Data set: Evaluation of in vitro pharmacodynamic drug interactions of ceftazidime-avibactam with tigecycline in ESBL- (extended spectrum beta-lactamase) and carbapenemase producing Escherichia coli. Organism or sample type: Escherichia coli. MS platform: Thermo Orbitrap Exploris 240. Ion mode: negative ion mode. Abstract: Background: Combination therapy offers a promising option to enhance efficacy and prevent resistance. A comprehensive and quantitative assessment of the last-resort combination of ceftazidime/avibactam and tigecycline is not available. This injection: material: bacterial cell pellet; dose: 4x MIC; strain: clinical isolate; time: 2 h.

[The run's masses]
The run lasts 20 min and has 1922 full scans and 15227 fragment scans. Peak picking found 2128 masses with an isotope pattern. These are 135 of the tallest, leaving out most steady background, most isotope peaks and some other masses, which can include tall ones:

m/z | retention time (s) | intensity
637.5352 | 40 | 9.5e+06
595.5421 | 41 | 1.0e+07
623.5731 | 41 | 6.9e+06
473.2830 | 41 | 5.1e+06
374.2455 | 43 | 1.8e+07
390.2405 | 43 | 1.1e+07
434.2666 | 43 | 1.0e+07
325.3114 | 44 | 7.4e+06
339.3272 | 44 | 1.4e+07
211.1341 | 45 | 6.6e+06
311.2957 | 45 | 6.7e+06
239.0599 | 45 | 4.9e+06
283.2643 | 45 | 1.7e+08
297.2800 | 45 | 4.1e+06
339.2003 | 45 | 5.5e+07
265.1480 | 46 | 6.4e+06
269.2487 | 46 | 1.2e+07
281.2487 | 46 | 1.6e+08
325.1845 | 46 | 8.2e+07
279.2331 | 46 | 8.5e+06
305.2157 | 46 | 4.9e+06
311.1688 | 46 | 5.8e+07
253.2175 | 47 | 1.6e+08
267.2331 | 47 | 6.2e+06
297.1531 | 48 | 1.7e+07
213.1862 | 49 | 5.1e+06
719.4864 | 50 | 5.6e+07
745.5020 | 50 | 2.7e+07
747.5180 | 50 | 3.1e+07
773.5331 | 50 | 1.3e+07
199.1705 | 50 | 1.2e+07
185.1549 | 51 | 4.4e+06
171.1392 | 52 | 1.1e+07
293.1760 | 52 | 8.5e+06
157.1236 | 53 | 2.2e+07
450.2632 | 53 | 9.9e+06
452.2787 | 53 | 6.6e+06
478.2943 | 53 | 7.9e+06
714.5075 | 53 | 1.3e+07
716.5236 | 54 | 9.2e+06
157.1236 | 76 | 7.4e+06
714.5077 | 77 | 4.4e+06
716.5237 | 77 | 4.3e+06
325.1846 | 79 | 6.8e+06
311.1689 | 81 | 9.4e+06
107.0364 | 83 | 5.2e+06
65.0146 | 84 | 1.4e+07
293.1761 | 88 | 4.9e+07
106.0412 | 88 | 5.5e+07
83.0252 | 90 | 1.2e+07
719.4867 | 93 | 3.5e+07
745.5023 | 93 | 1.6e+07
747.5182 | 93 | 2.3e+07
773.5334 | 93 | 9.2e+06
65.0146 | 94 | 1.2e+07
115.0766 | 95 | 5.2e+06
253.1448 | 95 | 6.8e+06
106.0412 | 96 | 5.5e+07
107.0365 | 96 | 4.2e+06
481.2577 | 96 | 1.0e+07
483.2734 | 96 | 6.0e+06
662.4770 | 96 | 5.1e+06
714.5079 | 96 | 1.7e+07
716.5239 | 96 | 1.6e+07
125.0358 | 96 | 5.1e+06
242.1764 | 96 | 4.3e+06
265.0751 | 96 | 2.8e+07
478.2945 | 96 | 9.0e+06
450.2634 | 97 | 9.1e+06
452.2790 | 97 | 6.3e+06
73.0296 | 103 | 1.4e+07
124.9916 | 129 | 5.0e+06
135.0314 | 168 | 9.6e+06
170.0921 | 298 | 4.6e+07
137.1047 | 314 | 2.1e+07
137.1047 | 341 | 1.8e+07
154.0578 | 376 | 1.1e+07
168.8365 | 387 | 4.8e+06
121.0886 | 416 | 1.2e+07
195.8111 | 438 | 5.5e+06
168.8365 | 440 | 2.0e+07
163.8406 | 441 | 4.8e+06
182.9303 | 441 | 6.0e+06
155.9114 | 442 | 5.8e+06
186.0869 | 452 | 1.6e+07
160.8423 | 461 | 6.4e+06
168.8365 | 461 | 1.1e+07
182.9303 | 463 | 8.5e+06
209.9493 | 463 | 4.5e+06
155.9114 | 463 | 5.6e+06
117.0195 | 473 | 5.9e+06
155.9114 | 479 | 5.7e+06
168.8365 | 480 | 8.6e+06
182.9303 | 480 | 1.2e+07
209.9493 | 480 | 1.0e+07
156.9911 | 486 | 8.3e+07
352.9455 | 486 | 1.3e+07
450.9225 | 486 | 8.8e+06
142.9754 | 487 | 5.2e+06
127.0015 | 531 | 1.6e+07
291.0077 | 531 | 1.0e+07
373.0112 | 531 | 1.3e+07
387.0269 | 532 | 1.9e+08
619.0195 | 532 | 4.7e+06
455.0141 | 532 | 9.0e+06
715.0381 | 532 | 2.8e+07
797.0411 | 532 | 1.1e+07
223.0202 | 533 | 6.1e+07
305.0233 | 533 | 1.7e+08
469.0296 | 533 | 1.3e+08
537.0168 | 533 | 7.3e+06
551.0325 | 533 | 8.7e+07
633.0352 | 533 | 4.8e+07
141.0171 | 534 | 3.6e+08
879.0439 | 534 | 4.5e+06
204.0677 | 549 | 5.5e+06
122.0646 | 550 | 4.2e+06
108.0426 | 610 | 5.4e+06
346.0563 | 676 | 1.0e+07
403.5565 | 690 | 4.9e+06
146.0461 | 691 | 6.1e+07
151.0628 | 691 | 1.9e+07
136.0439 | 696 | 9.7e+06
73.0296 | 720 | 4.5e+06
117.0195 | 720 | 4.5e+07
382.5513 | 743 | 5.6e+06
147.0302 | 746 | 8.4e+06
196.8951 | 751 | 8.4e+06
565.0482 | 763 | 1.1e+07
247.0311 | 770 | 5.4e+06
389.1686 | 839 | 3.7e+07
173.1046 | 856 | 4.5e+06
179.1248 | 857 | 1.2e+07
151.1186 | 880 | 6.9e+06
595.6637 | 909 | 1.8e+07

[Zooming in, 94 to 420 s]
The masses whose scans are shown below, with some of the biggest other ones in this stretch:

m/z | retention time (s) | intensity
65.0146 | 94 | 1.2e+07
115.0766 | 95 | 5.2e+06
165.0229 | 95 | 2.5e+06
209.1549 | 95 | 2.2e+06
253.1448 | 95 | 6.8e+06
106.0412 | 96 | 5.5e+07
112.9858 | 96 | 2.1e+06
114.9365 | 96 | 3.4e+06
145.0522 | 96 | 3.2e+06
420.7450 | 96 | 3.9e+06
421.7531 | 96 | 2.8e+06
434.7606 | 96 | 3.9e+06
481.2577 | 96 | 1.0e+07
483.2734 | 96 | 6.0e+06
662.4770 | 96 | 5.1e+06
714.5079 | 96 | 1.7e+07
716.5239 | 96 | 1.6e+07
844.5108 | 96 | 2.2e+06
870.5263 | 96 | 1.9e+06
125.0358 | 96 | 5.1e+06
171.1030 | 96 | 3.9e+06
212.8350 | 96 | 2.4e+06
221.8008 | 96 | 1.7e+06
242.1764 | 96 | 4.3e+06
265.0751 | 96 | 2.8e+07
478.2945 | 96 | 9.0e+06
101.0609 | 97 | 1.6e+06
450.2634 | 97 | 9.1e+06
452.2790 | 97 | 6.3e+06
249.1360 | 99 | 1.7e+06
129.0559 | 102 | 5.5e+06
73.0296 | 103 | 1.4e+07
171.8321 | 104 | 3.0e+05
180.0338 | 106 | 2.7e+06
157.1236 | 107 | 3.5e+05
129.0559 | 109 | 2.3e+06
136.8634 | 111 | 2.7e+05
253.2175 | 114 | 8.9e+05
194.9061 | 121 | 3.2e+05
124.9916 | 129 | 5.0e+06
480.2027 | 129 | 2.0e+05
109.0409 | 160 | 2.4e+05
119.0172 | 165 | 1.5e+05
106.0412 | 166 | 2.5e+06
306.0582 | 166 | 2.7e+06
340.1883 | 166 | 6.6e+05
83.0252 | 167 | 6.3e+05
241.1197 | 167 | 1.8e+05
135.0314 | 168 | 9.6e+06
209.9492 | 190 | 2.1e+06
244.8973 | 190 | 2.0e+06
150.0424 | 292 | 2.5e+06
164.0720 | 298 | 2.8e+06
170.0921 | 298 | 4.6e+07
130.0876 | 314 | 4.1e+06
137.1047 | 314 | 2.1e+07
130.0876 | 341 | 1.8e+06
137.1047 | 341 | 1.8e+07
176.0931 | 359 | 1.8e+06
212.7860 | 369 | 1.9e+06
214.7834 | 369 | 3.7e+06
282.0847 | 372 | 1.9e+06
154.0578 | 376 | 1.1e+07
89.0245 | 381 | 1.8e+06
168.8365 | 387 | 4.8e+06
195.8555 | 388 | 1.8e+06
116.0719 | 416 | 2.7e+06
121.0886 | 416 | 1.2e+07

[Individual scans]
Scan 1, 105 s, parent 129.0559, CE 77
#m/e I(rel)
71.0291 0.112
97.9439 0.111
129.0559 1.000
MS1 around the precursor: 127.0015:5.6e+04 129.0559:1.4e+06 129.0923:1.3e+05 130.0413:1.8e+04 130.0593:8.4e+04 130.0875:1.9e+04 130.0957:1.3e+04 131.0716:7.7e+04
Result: Composition C6H9O3-; not identified further. A better scan would help confirm this.

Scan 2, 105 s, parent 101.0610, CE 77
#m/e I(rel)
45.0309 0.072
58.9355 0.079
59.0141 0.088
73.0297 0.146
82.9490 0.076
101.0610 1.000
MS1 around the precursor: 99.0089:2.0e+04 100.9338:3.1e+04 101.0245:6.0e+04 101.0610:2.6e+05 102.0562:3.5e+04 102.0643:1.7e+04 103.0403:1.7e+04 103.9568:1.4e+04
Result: Ion C5H9O2-, likely [M-H]- of C5H10O2; structure open. Confidence 0.81.
Peak formulas, by exact mass: 101.0610 C5H9O2- precursor; 73.0297 C3H5O2- (loss of C2H4); 59.0141 C2H3O2- (loss of C3H6)
Structure candidates for C5H10O2 [M-H]-, most likely first: 20% 2-methylcyclobutane-1,1-diol, CC1CCC1(O)O; 5% Ethyl propionate, CCOC(=O)CC; 75% other

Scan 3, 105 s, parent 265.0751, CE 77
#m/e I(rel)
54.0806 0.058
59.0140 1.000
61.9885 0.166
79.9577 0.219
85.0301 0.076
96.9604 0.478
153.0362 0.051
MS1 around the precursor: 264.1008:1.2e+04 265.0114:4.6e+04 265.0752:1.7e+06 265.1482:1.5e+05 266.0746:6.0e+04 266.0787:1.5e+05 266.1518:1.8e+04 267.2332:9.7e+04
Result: Best ion formula, uncertain: C10H17O6S-. A better scan would help confirm this. Confidence 0.89.
Peak formulas, by exact mass: 96.9604 HO4S-; 85.0301 C4H5O2-; 59.0140 C2H3O2-

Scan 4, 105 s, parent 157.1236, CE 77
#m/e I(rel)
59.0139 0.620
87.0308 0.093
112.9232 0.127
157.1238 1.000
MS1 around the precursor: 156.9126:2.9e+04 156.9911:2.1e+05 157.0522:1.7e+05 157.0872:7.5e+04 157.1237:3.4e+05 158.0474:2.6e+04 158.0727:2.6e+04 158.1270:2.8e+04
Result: Ion C9H17O2-, likely [M-H]- of C9H18O2; structure open. Confidence 0.81. The spectrum may be mixed.
Peak formulas, by exact mass: 157.1238 C9H17O2- precursor; 59.0139 C2H3O2- (loss of C7H14)
Structure candidates for C9H18O2 [M-H]-, most likely first: 28% Heptyl acetate, CCCCCCCOC(C)=O; 72% other

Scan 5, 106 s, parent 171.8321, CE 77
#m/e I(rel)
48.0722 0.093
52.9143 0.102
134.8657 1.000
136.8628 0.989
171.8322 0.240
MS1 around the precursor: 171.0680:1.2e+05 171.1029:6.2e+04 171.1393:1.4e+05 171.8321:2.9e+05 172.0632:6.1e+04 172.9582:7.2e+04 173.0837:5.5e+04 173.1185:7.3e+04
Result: Likely inorganic or metal-containing ion. Confidence 0.65.

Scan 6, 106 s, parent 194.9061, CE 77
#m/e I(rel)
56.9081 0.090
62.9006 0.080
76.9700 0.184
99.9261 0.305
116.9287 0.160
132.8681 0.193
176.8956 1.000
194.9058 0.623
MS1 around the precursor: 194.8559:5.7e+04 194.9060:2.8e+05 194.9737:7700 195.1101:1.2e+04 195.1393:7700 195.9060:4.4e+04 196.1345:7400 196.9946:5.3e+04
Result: Likely inorganic or metal-containing ion. Confidence 0.80.

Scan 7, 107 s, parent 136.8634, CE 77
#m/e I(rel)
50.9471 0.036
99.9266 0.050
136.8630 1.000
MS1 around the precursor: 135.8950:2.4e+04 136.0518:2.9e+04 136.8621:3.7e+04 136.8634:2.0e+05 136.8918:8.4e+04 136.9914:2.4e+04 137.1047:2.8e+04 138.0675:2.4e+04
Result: Likely inorganic or metal-containing ion. A better scan would help confirm this. Confidence 0.78. The spectrum may be mixed.

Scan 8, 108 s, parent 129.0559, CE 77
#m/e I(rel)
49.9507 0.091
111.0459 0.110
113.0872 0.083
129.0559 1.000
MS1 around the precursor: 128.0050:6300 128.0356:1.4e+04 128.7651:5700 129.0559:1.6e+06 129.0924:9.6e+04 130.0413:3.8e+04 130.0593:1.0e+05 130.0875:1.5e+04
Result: Composition C6H9O3-; not identified further.

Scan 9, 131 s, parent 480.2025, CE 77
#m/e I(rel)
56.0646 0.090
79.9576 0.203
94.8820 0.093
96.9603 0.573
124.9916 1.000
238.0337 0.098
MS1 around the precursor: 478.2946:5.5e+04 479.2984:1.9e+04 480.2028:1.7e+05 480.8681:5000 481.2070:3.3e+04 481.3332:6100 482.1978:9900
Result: Formula candidates: C19H34N3O9S-, score 0.17.

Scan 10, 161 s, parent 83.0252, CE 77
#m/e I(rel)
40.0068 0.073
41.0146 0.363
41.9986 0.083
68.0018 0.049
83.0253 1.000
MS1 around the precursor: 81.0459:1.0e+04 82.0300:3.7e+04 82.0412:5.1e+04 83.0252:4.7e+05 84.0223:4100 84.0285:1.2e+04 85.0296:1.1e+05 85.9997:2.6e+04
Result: Ion C3H3N2O-, likely [M-H]- of C3H4N2O; structure open. Confidence 0.98.
Peak formulas, by exact mass: 83.0253 C3H3N2O- precursor; 68.0018 C2N2O-•; 41.9986 CNO- (loss of C2H3N)
Structure candidates for C3H4N2O [M-H]-, most likely first: 43% N-cyanoacetamide, CC(=O)NC#N; 57% other

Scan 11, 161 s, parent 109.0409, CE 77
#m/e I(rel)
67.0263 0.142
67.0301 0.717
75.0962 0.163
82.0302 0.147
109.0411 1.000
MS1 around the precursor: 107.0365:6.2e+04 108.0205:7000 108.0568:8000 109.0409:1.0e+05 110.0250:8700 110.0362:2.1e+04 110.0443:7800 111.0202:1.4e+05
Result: Ion C5H5N2O-, likely [M-H]- of C5H6N2O; structure open. Confidence 0.91.
Peak formulas, by exact mass: 109.0411 C5H5N2O- precursor; 82.0302 C4H4NO- (loss of HCN); 67.0301 C3H3N2- (loss of C2H2O)
Structure candidates for C5H6N2O [M-H]-, most likely first: 36% 1-Acetylimidazole, CC(=O)n1ccnc1; 8% 3-oxobutanimidoyl cyanide, CC(=O)CC(=N)C#N; 8% N-(1-cyanoethenyl)acetamide, C=C(C#N)NC(C)=O; 48% other

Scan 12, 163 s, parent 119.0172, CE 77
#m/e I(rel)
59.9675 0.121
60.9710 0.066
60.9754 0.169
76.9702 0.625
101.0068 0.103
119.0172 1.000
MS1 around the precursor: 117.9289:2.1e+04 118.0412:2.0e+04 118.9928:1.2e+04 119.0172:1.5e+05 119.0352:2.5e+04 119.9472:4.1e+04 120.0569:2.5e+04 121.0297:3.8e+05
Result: Best ion formula, uncertain: C4H7O2S-. Confidence 0.51. Likely class: Sulfonyls.
Peak formulas, by exact mass: 119.0172 C4H7O2S- precursor; 101.0068 C4H5OS- (loss of H2O); 76.9702 CHO2S- (loss of C3H6); 60.9754 CHOS- (loss of C3H6O)

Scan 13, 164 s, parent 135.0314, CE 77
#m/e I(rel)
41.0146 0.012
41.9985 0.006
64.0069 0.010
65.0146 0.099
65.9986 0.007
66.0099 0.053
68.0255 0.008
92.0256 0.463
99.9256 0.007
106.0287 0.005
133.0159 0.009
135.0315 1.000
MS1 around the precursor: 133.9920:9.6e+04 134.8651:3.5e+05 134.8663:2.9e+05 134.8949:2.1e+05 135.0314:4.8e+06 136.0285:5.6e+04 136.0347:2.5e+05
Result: Composition C5H3N4O-; not identified further. Confidence 1.00. Likely class: Imidazopyrimidines.
Peak formulas, by exact mass: 135.0315 C5H3N4O- precursor; 92.0256 C4H2N3- (loss of HNCO); 65.0146 C3HN2- (loss of C2H2N2O)

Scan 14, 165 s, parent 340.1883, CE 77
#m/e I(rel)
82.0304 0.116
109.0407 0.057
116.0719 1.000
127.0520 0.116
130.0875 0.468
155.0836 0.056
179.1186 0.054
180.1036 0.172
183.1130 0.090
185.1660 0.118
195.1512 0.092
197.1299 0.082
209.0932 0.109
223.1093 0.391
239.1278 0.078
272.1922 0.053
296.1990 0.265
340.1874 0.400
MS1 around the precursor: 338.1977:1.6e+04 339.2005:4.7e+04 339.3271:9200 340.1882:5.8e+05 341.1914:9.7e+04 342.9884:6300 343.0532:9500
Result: Composition C16H26N3O5-; not identified further. Confidence 0.99.
Peak formulas, by exact mass: 340.1874 C16H26N3O5- precursor; 296.1990 C15H26N3O3- (loss of CO2); 223.1093 C11H15N2O3-; 209.0932 C10H13N2O3-; 197.1299 C10H17N2O2-; 195.1512 C11H19N2O-; 185.1660 C10H21N2O-; 180.1036 C10H14NO2-; 179.1186 C10H15N2O-; 155.0836 C7H11N2O2-; 130.0875 C6H12NO2-; 127.0520 C5H7N2O2-; 116.0719 C5H10NO2-; 109.0407 C5H5N2O-; 82.0304 C4H4NO-

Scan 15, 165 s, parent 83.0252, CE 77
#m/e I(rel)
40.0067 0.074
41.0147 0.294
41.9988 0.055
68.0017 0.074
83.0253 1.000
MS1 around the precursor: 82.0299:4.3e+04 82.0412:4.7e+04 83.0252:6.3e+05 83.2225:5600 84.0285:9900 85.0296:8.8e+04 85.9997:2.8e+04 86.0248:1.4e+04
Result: Ion C3H3N2O-, likely [M-H]- of C3H4N2O; structure open. Confidence 0.98.
Peak formulas, by exact mass: 83.0253 C3H3N2O- precursor; 68.0017 C2N2O-•; 41.9988 CNO- (loss of C2H3N)
Structure candidates for C3H4N2O [M-H]-, most likely first: 43% N-cyanoacetamide, CC(=O)NC#N; 57% other

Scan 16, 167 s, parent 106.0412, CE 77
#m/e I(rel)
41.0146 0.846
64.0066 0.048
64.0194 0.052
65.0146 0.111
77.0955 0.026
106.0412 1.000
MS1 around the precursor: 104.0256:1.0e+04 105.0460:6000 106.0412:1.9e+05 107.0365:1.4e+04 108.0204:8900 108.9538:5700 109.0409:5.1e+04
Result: Ion C5H4N3-, likely [M-H]- of C5H5N3; structure open. Confidence 0.90.
Peak formulas, by exact mass: 106.0412 C5H4N3- precursor; 65.0146 C3HN2- (loss of C2H3N); 64.0194 C4H2N- (loss of CH2N2)
Structure candidates for C5H5N3 [M-H]-, most likely first: 11% 5-ethynyl-1H-imidazol-2-amine, C#Cc1cnc(N)[nH]1; 4% CC(CC#N)=NC#N (in silico); 85% other

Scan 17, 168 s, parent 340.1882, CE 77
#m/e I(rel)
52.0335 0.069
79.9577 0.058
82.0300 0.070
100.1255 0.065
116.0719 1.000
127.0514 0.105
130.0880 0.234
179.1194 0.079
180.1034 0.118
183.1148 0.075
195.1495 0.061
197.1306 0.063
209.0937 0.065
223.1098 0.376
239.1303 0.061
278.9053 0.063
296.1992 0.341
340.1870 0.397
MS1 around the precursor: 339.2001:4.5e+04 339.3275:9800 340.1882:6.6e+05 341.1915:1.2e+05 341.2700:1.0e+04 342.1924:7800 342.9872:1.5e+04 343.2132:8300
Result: Composition C16H26N3O5-; not identified further. Confidence 0.99.
Peak formulas, by exact mass: 340.1870 C16H26N3O5- precursor; 296.1992 C15H26N3O3- (loss of CO2); 223.1098 C11H15N2O3-; 209.0937 C10H13N2O3-; 197.1306 C10H17N2O2-; 183.1148 C9H15N2O2-; 180.1034 C10H14NO2-; 179.1194 C10H15N2O-; 130.0880 C6H12NO2-; 127.0514 C5H7N2O2-; 116.0719 C5H10NO2-; 82.0300 C4H4NO-

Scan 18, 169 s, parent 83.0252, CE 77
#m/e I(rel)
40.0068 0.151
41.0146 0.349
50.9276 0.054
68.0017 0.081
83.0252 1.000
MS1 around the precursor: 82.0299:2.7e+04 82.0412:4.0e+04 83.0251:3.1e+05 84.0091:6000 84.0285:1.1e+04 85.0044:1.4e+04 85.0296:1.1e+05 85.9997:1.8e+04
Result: Ion C3H3N2O-, likely [M-H]- of C3H4N2O; structure open. Confidence 0.98.
Peak formulas, by exact mass: 83.0252 C3H3N2O- precursor; 68.0017 C2N2O-•
Structure candidates for C3H4N2O [M-H]-, most likely first: 43% N-cyanoacetamide, CC(=O)NC#N; 57% other

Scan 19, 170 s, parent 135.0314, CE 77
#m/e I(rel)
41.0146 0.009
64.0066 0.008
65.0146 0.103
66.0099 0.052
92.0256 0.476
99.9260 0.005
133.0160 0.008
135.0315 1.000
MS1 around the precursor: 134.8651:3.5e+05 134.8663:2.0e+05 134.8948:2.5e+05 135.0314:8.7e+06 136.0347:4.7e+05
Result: Composition C5H3N4O-; not identified further. Confidence 1.00. Likely class: Imidazopyrimidines.
Peak formulas, by exact mass: 135.0315 C5H3N4O- precursor; 92.0256 C4H2N3- (loss of HNCO); 65.0146 C3HN2- (loss of C2H2N2O)

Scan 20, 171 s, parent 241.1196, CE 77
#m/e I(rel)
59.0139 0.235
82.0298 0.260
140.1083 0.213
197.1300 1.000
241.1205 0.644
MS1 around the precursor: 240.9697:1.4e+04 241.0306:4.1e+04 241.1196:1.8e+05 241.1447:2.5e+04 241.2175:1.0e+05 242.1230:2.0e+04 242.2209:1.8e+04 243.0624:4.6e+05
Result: Ion C11H17N2O4-, likely [M-H]- of C11H18N2O4; structure open. Confidence 0.91.
Peak formulas, by exact mass: 241.1205 C11H17N2O4- precursor; 197.1300 C10H17N2O2- (loss of CO2); 140.1083 C8H14NO-; 82.0298 C4H4NO-; 59.0139 C2H3O2-
Structure candidates for C11H18N2O4 [M-H]-, most likely first: 37% Pyroglutamylleucine, CC(C)CC(NC(=O)C1CCC(=O)N1)C(=O)O; 4% PyroglutamylIsoleucine, CCC(C)C(NC(=O)C1CCC(=O)N1)C(=O)O; 3% 2-(2,5-dioxo-4,4-dipropylimidazolidin-1-yl)acetic acid, CCCC1(CCC)NC(=O)N(CC(=O)O)C1=O; 56% other

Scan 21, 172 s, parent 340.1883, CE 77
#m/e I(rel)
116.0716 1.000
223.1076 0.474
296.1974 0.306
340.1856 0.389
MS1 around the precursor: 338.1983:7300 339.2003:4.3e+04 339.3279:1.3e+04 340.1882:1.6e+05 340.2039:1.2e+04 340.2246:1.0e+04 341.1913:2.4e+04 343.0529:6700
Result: Composition C16H26N3O5-; not identified further. Confidence 0.98.
Peak formulas, by exact mass: 340.1856 C16H26N3O5- precursor; 296.1974 C15H26N3O3- (loss of CO2); 116.0716 C5H10NO2-

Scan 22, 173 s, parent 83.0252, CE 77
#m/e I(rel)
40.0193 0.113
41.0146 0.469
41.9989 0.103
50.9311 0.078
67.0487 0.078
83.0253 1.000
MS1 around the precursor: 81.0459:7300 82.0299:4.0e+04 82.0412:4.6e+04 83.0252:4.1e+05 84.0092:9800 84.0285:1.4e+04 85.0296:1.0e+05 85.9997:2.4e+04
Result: Composition C3H3N2O-; not identified further. Confidence 1.00.
Peak formulas, by exact mass: 83.0253 C3H3N2O- precursor; 41.9989 CNO- (loss of C2H3N); 40.0193 C2H2N- (loss of HNCO)

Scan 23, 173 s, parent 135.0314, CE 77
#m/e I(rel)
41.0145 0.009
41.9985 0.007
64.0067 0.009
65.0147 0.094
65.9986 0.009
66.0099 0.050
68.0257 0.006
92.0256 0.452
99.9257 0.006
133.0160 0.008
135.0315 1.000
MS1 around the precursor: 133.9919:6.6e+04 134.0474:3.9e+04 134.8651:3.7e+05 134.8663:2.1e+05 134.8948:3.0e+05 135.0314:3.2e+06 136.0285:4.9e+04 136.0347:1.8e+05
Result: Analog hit: 6-Mercaptopurine | Sc1ncnc2nc[nH]c12 | [M-H]- | delta -15.9772 | +O -S. That gives C5H4N4O ([M-H]-). The link is tentative.
Peak formulas, by exact mass: 135.0315 C5H3N4O- precursor; 92.0256 C4H2N3- (loss of HNCO); 65.9986 C3NO- (loss of C2H3N3); 65.0147 C3HN2- (loss of C2H2N2O); 41.9985 CNO- (loss of C4H3N3)

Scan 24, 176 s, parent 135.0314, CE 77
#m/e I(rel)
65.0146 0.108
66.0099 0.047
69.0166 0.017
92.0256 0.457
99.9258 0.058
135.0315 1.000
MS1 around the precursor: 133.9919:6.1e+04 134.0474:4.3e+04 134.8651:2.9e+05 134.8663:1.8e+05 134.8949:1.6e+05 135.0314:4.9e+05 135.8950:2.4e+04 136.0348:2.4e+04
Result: Composition C5H3N4O-; not identified further. Confidence 1.00. Likely class: Imidazopyrimidines.
Peak formulas, by exact mass: 135.0315 C5H3N4O- precursor; 92.0256 C4H2N3- (loss of HNCO); 65.0146 C3HN2- (loss of C2H2N2O)

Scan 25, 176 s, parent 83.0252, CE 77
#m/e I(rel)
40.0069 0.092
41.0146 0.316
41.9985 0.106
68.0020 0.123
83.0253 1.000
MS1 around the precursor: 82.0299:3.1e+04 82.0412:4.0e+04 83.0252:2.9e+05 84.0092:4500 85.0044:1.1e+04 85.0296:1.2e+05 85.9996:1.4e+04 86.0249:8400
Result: Ion C3H3N2O-, likely [M-H]- of C3H4N2O; structure open. Confidence 0.97.
Peak formulas, by exact mass: 83.0253 C3H3N2O- precursor; 68.0020 C2N2O-•; 41.9985 CNO- (loss of C2H3N)
Structure candidates for C3H4N2O [M-H]-, most likely first: 43% N-cyanoacetamide, CC(=O)NC#N; 57% other

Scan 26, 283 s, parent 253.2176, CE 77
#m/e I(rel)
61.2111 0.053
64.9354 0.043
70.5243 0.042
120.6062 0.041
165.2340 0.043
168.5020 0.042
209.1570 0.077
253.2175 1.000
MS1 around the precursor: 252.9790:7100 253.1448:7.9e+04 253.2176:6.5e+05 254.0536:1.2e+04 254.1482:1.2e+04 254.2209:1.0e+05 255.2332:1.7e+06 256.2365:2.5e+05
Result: Composition C16H29O2-; not identified further. A better scan would help confirm this.

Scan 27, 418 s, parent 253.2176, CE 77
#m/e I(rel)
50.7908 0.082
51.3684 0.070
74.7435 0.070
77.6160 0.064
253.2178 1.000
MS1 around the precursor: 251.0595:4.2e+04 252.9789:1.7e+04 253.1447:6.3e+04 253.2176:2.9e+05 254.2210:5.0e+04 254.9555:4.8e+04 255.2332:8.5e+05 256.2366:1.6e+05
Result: Composition C16H29O2-; not identified further. A better scan would help confirm this.

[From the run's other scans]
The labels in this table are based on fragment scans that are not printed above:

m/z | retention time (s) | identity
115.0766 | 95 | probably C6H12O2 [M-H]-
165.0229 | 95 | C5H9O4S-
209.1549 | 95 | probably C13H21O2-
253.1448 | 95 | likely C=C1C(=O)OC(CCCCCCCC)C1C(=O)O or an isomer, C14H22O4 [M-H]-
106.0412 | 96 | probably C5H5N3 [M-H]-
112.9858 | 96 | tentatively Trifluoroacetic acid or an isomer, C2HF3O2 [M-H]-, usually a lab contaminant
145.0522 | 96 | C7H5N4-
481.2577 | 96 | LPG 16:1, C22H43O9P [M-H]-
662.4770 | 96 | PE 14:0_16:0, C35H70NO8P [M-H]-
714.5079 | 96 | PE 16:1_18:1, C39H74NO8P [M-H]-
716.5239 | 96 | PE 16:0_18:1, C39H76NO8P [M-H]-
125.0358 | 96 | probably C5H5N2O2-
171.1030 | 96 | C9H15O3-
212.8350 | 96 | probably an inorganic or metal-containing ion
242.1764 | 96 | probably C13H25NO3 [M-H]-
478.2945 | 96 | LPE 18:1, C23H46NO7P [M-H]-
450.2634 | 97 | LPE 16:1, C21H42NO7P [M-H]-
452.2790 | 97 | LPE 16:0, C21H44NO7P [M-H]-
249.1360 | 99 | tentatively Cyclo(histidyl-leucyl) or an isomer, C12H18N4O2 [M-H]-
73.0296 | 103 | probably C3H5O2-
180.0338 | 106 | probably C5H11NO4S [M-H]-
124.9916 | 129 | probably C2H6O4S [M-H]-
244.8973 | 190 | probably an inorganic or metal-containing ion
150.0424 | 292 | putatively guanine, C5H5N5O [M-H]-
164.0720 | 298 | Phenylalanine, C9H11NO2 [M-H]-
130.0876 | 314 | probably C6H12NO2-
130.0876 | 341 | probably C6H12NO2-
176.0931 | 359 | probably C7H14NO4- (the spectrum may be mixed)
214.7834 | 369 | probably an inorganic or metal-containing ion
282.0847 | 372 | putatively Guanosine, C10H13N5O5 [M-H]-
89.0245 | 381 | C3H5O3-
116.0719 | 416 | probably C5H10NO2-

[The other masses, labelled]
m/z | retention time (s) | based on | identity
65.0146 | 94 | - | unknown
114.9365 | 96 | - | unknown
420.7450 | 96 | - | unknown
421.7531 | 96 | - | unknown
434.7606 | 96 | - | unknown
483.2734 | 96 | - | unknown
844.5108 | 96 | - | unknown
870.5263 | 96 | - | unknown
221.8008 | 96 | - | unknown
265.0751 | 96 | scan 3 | tentatively C10H17O6S-
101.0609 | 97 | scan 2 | probably C5H10O2 [M-H]-
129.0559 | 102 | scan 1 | probably C6H9O3-
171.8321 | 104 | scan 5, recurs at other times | probably an inorganic or metal-containing ion (perhaps background, or a peak's tail)
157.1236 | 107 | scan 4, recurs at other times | probably C9H18O2 [M-H]- (the spectrum may be mixed) (perhaps background, or a peak's tail)
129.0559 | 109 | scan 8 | probably C6H9O3-
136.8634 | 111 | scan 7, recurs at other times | probably an inorganic or metal-containing ion (perhaps background, or a peak's tail)
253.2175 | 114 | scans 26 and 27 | probably C16H29O2-
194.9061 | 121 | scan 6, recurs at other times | probably an inorganic or metal-containing ion (perhaps background, or a peak's tail)
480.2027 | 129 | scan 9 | unknown
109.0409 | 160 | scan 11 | probably C5H6N2O [M-H]-
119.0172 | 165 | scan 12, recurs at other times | tentatively C4H7O2S- (perhaps background, or a peak's tail)
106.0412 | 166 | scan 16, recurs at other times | probably C5H5N3 [M-H]- (perhaps background, or a peak's tail)
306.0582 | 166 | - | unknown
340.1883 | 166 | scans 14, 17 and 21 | C16H26N3O5-
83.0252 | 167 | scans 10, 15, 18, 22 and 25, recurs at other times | probably C3H4N2O [M-H]- (perhaps background, or a peak's tail)
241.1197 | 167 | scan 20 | probably C11H18N2O4 [M-H]-
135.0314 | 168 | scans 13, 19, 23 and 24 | probably C5H4N4O [M-H]-
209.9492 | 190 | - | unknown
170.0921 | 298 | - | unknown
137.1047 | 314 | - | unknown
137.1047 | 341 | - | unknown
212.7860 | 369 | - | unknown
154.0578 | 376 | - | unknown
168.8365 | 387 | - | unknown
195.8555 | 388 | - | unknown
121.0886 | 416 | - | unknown